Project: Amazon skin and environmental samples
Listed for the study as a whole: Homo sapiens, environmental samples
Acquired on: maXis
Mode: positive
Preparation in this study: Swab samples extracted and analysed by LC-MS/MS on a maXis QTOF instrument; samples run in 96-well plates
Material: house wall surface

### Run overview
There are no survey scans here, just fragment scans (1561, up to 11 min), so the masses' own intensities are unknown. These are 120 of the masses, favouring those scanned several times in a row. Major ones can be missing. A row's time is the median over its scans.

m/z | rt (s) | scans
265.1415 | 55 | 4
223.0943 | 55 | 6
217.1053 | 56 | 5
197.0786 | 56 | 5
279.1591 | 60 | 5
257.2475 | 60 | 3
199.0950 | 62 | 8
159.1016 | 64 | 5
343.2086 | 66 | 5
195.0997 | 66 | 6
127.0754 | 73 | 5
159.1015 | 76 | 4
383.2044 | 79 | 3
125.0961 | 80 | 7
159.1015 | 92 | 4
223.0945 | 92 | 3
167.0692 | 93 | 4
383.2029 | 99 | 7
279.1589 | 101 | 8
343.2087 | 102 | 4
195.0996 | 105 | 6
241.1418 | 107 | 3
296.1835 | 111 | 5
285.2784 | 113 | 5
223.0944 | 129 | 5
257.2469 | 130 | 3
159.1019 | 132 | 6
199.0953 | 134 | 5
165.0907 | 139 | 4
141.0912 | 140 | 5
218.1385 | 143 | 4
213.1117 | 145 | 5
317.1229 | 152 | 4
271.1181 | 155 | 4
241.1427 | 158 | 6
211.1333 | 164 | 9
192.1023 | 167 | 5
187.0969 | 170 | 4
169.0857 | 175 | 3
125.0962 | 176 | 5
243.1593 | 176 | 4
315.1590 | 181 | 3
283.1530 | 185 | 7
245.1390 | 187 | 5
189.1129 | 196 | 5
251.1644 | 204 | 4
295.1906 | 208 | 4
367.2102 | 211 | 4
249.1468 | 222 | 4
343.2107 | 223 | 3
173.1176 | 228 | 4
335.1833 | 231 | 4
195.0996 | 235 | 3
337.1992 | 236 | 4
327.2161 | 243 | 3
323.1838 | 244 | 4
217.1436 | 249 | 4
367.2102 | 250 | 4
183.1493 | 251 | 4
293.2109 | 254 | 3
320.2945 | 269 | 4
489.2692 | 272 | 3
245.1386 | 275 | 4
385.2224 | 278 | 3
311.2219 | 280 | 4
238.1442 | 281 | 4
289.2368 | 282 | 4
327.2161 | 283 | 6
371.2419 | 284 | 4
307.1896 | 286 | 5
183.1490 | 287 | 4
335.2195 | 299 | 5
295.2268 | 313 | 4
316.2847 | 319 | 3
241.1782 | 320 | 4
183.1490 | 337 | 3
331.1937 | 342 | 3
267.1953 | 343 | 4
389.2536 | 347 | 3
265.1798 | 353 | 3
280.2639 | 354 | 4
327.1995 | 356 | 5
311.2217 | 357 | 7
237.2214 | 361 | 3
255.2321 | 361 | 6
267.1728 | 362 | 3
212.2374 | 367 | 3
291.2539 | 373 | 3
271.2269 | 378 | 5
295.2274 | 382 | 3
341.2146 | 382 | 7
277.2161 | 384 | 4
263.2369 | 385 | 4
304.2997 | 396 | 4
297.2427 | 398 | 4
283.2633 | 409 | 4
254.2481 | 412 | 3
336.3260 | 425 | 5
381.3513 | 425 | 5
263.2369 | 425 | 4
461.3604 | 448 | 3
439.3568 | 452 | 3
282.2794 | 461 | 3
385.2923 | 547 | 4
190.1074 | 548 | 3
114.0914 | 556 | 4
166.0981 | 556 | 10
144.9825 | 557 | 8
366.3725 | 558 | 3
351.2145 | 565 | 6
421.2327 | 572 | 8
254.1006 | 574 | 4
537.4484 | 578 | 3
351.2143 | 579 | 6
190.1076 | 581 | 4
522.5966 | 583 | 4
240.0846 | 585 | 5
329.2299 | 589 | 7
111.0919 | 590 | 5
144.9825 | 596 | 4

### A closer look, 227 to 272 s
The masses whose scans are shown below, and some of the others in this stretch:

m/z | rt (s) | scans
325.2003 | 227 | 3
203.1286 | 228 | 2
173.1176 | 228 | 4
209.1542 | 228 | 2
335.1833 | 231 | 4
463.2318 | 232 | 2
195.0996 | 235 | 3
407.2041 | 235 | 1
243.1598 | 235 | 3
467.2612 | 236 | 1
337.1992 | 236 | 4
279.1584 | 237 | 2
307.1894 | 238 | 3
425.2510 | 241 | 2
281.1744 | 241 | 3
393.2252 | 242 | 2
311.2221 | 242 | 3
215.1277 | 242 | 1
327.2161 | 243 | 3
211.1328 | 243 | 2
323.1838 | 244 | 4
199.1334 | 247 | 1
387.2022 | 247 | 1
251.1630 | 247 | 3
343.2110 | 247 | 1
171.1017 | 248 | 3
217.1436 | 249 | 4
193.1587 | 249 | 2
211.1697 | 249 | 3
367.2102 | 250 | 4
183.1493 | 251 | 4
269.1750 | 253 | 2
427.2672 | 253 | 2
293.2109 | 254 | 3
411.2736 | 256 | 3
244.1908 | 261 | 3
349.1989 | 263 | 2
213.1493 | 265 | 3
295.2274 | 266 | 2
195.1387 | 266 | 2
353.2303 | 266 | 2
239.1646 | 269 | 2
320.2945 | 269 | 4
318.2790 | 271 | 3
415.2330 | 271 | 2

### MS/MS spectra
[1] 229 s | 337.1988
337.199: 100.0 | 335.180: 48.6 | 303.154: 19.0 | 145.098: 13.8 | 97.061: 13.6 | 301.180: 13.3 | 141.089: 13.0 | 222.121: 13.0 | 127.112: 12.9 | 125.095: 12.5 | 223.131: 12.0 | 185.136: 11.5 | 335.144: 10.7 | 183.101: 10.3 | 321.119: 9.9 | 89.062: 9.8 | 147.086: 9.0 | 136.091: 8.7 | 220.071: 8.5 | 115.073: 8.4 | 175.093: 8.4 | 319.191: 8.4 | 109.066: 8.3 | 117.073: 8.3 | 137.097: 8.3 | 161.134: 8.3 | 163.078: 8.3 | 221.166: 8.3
By mass alone: 137.097 C9H13O+, 127.112 C8H15O+. Formula: undetermined. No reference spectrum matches.

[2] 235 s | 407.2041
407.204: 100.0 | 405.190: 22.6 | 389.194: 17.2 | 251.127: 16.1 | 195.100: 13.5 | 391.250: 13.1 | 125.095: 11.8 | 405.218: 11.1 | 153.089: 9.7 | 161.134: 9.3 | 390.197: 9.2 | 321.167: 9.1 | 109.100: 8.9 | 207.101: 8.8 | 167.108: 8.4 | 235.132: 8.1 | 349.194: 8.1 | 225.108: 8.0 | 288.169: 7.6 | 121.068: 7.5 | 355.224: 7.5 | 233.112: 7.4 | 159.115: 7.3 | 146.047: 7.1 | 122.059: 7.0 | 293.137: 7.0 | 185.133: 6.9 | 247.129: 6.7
Tentative composition C20H32NaO7+.

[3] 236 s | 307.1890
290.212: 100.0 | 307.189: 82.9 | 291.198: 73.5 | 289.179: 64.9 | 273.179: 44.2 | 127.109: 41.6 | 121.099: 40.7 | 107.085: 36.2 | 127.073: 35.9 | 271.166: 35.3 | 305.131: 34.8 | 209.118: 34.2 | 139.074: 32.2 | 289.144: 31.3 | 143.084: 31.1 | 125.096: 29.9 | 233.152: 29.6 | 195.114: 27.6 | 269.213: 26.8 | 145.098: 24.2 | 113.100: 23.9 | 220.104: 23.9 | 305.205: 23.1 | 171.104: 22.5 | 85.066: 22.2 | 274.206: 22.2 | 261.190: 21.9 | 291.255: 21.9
Tentative composition C18H27O4+. The call may need more than this one scan. Much of the strong signal is not assigned to this ion.

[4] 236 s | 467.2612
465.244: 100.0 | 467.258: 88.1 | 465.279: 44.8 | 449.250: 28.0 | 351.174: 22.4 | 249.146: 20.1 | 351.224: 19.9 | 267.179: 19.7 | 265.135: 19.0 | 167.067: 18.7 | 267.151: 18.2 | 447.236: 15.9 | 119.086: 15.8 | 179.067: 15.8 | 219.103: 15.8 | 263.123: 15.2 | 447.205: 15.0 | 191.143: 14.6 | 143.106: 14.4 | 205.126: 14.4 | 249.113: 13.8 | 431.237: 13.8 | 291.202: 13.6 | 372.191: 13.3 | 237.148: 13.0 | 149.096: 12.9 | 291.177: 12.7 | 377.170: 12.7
Neutral losses: H2O to 449.250. By mass alone: 119.086 C9H11+. Formula: undetermined. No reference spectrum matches.

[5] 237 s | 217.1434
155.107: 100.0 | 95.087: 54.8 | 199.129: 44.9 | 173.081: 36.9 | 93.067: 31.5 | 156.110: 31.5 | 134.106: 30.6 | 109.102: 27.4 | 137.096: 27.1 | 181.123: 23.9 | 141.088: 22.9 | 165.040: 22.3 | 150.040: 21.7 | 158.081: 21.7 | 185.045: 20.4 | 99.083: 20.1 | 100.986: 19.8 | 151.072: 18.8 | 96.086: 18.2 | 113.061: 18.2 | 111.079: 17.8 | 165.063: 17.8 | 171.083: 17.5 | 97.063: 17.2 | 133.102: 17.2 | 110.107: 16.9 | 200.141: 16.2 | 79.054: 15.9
Tentative composition C11H21O4+.

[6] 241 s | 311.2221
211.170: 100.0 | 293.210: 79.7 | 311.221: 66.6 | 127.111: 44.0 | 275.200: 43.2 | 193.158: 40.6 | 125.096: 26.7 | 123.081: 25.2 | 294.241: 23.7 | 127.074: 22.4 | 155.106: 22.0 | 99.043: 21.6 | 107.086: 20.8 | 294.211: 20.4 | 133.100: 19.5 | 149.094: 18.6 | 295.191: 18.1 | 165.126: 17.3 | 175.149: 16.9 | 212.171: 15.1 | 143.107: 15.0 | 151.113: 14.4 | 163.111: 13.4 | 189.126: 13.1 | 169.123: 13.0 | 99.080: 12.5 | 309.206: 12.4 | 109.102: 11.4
Composition C18H31O4+; not identified further.
Peaks:
  m/z 99.080 C6H11O+
  m/z 107.086 C8H11+
  m/z 109.102 C8H13+
  m/z 123.081 C8H11O+
  m/z 125.096 C8H13O+
  m/z 127.111 C8H15O+
  m/z 133.100 C10H13+
  m/z 143.107 C8H15O2+
  m/z 151.113 C10H15O+
  m/z 155.106 C9H15O2+
  m/z 163.111 C11H15O+
  m/z 169.123 C10H17O2+
  m/z 175.149 C13H19+
  m/z 193.158 C13H21O+
  m/z 211.170 C13H23O2+
  m/z 275.200 C18H27O2+ (loss of 2 H2O)
  m/z 293.210 C18H29O3+ (loss of H2O)
  m/z 295.191 C17H27O4+ (loss of CH4)
  m/z 311.221 precursor

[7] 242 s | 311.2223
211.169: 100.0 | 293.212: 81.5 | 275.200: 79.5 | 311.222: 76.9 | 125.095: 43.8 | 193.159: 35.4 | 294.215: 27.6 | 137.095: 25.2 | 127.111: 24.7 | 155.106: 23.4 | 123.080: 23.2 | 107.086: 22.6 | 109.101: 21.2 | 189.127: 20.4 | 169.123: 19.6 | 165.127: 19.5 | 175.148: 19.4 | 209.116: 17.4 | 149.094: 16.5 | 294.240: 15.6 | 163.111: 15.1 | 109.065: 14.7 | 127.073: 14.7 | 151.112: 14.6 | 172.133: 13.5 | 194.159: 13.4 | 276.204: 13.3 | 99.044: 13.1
Composition C18H31O4+; not identified further.
Peaks:
  m/z 99.044 C5H7O2+
  m/z 107.086 C8H11+
  m/z 109.065 C7H9O+
  m/z 109.101 C8H13+
  m/z 123.080 C8H11O+
  m/z 125.095 C8H13O+
  m/z 127.111 C8H15O+
  m/z 137.095 C9H13O+
  m/z 151.112 C10H15O+
  m/z 155.106 C9H15O2+
  m/z 163.111 C11H15O+
  m/z 165.127 C11H17O+
  m/z 169.123 C10H17O2+
  m/z 175.148 C13H19+
  m/z 193.159 C13H21O+
  m/z 209.116 C12H17O3+
  m/z 211.169 C13H23O2+
  m/z 275.200 C18H27O2+ (loss of 2 H2O)
  m/z 293.212 C18H29O3+ (loss of H2O)
  m/z 311.222 precursor

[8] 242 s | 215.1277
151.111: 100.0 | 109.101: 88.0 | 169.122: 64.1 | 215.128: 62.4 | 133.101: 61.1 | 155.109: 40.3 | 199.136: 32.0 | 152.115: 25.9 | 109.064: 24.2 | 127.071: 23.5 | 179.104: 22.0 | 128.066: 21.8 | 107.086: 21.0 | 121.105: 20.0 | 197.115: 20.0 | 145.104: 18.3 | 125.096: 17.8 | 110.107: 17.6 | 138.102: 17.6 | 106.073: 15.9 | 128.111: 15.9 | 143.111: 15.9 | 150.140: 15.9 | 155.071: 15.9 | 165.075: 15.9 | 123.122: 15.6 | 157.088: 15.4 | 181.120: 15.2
Composition C11H19O4+; not identified further.

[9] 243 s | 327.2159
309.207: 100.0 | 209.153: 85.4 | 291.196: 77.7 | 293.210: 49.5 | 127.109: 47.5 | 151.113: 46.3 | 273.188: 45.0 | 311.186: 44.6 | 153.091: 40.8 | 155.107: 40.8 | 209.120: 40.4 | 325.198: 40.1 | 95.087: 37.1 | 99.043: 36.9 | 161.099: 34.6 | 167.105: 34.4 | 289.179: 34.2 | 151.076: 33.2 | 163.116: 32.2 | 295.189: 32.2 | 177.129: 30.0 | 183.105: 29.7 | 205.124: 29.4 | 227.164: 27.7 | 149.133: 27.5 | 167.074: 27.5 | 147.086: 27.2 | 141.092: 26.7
Tentative composition C18H31O5+.

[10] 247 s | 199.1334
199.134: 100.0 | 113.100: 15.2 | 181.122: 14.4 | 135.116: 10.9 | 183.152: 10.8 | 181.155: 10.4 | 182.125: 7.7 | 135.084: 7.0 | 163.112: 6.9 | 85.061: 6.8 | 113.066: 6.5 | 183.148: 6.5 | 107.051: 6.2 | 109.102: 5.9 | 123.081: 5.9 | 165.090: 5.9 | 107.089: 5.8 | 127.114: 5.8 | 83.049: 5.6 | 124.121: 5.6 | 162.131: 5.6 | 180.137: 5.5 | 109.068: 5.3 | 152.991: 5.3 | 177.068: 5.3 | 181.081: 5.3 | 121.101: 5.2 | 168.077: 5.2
Tentative composition C11H19O3+.

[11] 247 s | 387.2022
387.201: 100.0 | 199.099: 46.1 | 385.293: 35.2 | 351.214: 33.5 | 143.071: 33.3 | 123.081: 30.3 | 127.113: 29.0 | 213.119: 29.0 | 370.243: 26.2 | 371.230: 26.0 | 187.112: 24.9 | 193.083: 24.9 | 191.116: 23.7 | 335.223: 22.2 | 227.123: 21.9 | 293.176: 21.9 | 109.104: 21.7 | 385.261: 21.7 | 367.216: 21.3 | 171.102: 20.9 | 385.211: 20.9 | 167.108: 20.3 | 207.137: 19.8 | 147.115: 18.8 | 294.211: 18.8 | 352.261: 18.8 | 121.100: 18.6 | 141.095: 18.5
Tentative composition C19H31O8+. Another ion of the same compound would help confirm this. Much of the strong signal is not assigned to this ion.

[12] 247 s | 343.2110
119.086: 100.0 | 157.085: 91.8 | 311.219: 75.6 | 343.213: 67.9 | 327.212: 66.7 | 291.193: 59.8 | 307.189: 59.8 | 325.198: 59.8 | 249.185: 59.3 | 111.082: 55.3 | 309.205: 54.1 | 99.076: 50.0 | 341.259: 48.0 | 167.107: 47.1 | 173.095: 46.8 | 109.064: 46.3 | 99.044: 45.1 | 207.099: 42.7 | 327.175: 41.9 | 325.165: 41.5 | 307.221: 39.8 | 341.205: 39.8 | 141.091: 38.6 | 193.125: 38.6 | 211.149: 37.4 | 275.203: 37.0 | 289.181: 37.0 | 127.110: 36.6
Tentative composition C18H31O6+. This scan alone may not settle the call.

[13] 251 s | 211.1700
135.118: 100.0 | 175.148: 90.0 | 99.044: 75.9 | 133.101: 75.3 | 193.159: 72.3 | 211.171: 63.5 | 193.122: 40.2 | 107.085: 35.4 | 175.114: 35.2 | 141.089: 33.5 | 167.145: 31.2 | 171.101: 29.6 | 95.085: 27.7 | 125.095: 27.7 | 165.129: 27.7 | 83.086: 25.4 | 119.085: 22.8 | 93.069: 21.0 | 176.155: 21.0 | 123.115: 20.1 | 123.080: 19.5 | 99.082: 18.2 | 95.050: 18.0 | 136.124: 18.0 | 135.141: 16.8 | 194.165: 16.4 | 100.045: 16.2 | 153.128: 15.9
Composition C13H23O2+; not identified further.
Peaks:
  m/z 83.086 C6H11+
  m/z 93.069 C7H9+
  m/z 95.050 C6H7O+
  m/z 95.085 C7H11+
  m/z 99.044 C5H7O2+
  m/z 107.085 C8H11+
  m/z 123.080 C8H11O+ (loss of C5H12O)
  m/z 125.095 C8H13O+ (loss of C5H10O)
  m/z 133.101 C10H13+
  m/z 135.118 C10H15+ (loss of C3H8O2)
  m/z 153.128 C10H17O+ (loss of C3H6O)
  m/z 175.148 C13H19+ (loss of 2 H2O)
  m/z 193.159 C13H21O+ (loss of H2O)
  m/z 211.171 precursor

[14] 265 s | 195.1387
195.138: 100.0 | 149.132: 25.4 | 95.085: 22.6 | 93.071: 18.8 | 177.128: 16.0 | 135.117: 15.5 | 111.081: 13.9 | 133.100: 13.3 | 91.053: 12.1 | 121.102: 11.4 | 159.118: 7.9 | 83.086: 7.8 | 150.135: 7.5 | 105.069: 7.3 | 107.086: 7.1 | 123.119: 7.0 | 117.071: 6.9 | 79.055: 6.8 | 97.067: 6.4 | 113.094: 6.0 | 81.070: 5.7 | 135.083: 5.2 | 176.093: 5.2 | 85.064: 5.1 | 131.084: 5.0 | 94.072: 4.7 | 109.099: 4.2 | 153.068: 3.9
Composition C12H19O2+; not identified further.
Peaks:
  m/z 79.055 C6H7+
  m/z 81.070 C6H9+
  m/z 83.086 C6H11+
  m/z 85.064 C5H9O+
  m/z 93.071 C7H9+
  m/z 95.085 C7H11+
  m/z 105.069 C8H9+ (loss of C4H10O2)
  m/z 107.086 C8H11+ (loss of C4H8O2)
  m/z 111.081 C7H11O+ (loss of C5H8O)
  m/z 117.071 C9H9+
  m/z 133.100 C10H13+ (loss of C2H6O2)
  m/z 135.117 C10H15+ (loss of C2H4O2)
  m/z 149.132 C11H17+ (loss of CH2O2)
  m/z 159.118 C12H15+ (loss of 2 H2O)
  m/z 177.128 C12H17O+ (loss of H2O)
  m/z 195.138 precursor

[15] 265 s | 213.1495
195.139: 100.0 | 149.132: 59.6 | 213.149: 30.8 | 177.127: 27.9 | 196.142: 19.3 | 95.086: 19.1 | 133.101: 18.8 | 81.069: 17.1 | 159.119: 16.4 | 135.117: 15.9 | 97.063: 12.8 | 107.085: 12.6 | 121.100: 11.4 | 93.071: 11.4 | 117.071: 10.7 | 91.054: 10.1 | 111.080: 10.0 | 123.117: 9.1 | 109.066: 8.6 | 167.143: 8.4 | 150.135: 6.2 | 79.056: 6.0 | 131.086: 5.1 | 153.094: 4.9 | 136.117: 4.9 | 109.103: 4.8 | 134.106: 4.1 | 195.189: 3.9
Ion C12H21O3+, likely [M+H]+ of C12H20O3; structure open.
Peaks:
  m/z 81.069 C6H9+
  m/z 91.054 C7H7+
  m/z 93.071 C7H9+
  m/z 95.086 C7H11+
  m/z 107.085 C8H11+
  m/z 109.066 C7H9O+
  m/z 111.080 C7H11O+
  m/z 123.117 C9H15+ (loss of C3H6O3)
  m/z 131.086 C10H11+
  m/z 133.101 C10H13+
  m/z 135.117 C10H15+ (loss of C2H6O3)
  m/z 149.132 C11H17+ (loss of CH2O2 + H2O)
  m/z 167.143 C11H19O+ (loss of CH2O2)
  m/z 177.127 C12H17O+ (loss of 2 H2O)
  m/z 195.139 C12H19O2+ (loss of H2O)
  m/z 213.149 precursor
Ranked candidates:
  Dodecanedioic acid, O=C(O)CCCCCCCCCCC(=O)O as [M+H-H2O]+ 0.17
  oxacyclotridecane-2,9-dione, O=C1CCCCCCC(=O)OCCCC1 as [M+H]+ 0.05
  not listed 0.78

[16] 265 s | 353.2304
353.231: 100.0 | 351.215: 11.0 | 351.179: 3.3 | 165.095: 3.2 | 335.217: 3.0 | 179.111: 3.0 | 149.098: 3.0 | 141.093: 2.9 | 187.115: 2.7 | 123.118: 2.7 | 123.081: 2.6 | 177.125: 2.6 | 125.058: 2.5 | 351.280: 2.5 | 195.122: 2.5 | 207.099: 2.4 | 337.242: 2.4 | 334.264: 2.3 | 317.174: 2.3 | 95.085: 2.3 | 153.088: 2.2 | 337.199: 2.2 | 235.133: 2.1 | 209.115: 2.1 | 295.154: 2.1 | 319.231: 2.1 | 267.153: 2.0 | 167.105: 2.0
Tentative composition C18H34NaO5+. Another ion of the same compound would help confirm this.

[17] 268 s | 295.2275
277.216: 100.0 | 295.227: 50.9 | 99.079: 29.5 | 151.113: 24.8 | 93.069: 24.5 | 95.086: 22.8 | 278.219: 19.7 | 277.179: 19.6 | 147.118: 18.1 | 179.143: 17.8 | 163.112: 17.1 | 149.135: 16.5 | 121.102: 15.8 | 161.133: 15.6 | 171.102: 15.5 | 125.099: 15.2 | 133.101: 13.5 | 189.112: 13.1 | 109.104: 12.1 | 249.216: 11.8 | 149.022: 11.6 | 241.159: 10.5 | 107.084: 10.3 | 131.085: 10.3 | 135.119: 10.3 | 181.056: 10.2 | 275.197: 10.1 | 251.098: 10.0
Composition C18H31O3+; not identified further.
Peaks:
  m/z 93.069 C7H9+
  m/z 95.086 C7H11+
  m/z 99.079 C6H11O+
  m/z 107.084 C8H11+
  m/z 121.102 C9H13+
  m/z 131.085 C10H11+
  m/z 133.101 C10H13+
  m/z 147.118 C11H15+
  m/z 161.133 C12H17+
  m/z 163.112 C11H15O+
  m/z 171.102 C9H15O3+
  m/z 179.143 C12H19O+
  m/z 277.216 C18H29O2+ (loss of H2O)
  m/z 295.227 precursor

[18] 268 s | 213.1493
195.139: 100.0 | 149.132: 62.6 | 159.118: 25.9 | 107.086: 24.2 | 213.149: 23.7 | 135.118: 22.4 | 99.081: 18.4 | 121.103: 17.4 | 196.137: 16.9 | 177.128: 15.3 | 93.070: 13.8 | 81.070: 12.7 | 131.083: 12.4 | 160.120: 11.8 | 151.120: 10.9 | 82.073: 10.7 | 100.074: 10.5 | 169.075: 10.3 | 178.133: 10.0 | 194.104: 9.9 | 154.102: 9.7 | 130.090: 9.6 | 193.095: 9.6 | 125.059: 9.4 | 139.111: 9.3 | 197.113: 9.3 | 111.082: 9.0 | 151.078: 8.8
Composition C12H21O3+; not identified further. This scan alone may not settle the call.
Peaks:
  m/z 81.070 C6H9+
  m/z 93.070 C7H9+
  m/z 99.081 C6H11O+
  m/z 107.086 C8H11+
  m/z 125.059 C7H9O2+ (loss of C5H12O)
  m/z 139.111 C9H15O+ (loss of C3H6O2)
  m/z 149.132 C11H17+ (loss of CH2O2 + H2O)
  m/z 177.128 C12H17O+ (loss of 2 H2O)
  m/z 195.139 C12H19O2+ (loss of H2O)
  m/z 213.149 precursor

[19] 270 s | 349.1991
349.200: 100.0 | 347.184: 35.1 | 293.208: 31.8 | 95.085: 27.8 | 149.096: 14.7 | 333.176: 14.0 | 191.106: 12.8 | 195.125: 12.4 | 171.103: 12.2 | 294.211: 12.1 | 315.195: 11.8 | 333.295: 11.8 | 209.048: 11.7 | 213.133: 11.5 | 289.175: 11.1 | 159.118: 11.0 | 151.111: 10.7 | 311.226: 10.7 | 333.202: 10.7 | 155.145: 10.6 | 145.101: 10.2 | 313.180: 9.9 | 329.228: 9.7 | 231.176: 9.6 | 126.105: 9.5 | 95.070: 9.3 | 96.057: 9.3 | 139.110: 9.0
Tentative composition C18H30NaO5+. Another ion of the same compound would help confirm this.

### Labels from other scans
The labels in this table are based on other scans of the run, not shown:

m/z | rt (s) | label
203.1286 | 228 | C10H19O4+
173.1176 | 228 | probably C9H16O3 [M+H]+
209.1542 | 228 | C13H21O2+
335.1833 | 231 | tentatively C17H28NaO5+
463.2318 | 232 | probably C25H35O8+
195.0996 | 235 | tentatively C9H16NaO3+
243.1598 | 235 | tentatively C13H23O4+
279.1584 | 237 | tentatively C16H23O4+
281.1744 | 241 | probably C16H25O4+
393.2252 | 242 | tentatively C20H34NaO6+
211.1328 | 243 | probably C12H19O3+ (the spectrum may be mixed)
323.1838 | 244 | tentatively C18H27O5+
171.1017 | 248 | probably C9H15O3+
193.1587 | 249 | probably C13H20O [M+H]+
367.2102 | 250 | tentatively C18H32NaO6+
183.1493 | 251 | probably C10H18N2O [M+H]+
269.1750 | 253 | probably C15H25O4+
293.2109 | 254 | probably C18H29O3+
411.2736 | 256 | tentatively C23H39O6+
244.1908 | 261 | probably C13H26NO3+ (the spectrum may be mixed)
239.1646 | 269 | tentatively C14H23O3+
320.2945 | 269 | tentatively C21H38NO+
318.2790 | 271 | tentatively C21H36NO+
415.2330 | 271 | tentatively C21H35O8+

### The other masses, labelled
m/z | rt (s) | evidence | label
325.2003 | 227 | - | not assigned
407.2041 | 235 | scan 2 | tentatively C20H32NaO7+
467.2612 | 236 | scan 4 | not assigned
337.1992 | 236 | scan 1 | not assigned
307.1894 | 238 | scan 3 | tentatively C18H27O4+ (the spectrum may be mixed)
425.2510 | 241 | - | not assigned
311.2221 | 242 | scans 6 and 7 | C18H31O4+
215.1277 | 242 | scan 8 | probably C11H19O4+
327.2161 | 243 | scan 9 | tentatively C18H31O5+
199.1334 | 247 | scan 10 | tentatively C11H19O3+
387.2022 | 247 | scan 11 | tentatively C19H31O8+ (the spectrum may be mixed)
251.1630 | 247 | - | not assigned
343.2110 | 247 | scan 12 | tentatively C18H31O6+
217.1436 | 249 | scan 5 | tentatively C11H21O4+
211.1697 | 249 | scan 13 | C13H23O2+
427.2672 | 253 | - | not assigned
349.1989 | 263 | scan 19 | tentatively C18H30NaO5+
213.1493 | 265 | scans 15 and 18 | probably C12H20O3 [M+H]+
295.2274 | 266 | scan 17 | C18H31O3+
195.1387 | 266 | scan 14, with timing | probably [M+H-H2O]+ of the molecule that gives 213.1493 (C12H20O3)
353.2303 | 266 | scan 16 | tentatively C18H34NaO5+

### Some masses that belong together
- At 265 s, 2 masses probably come from one molecule, C12H20O3: 213.1493 [M+H]+ and 195.1387 [M+H-H2O]+.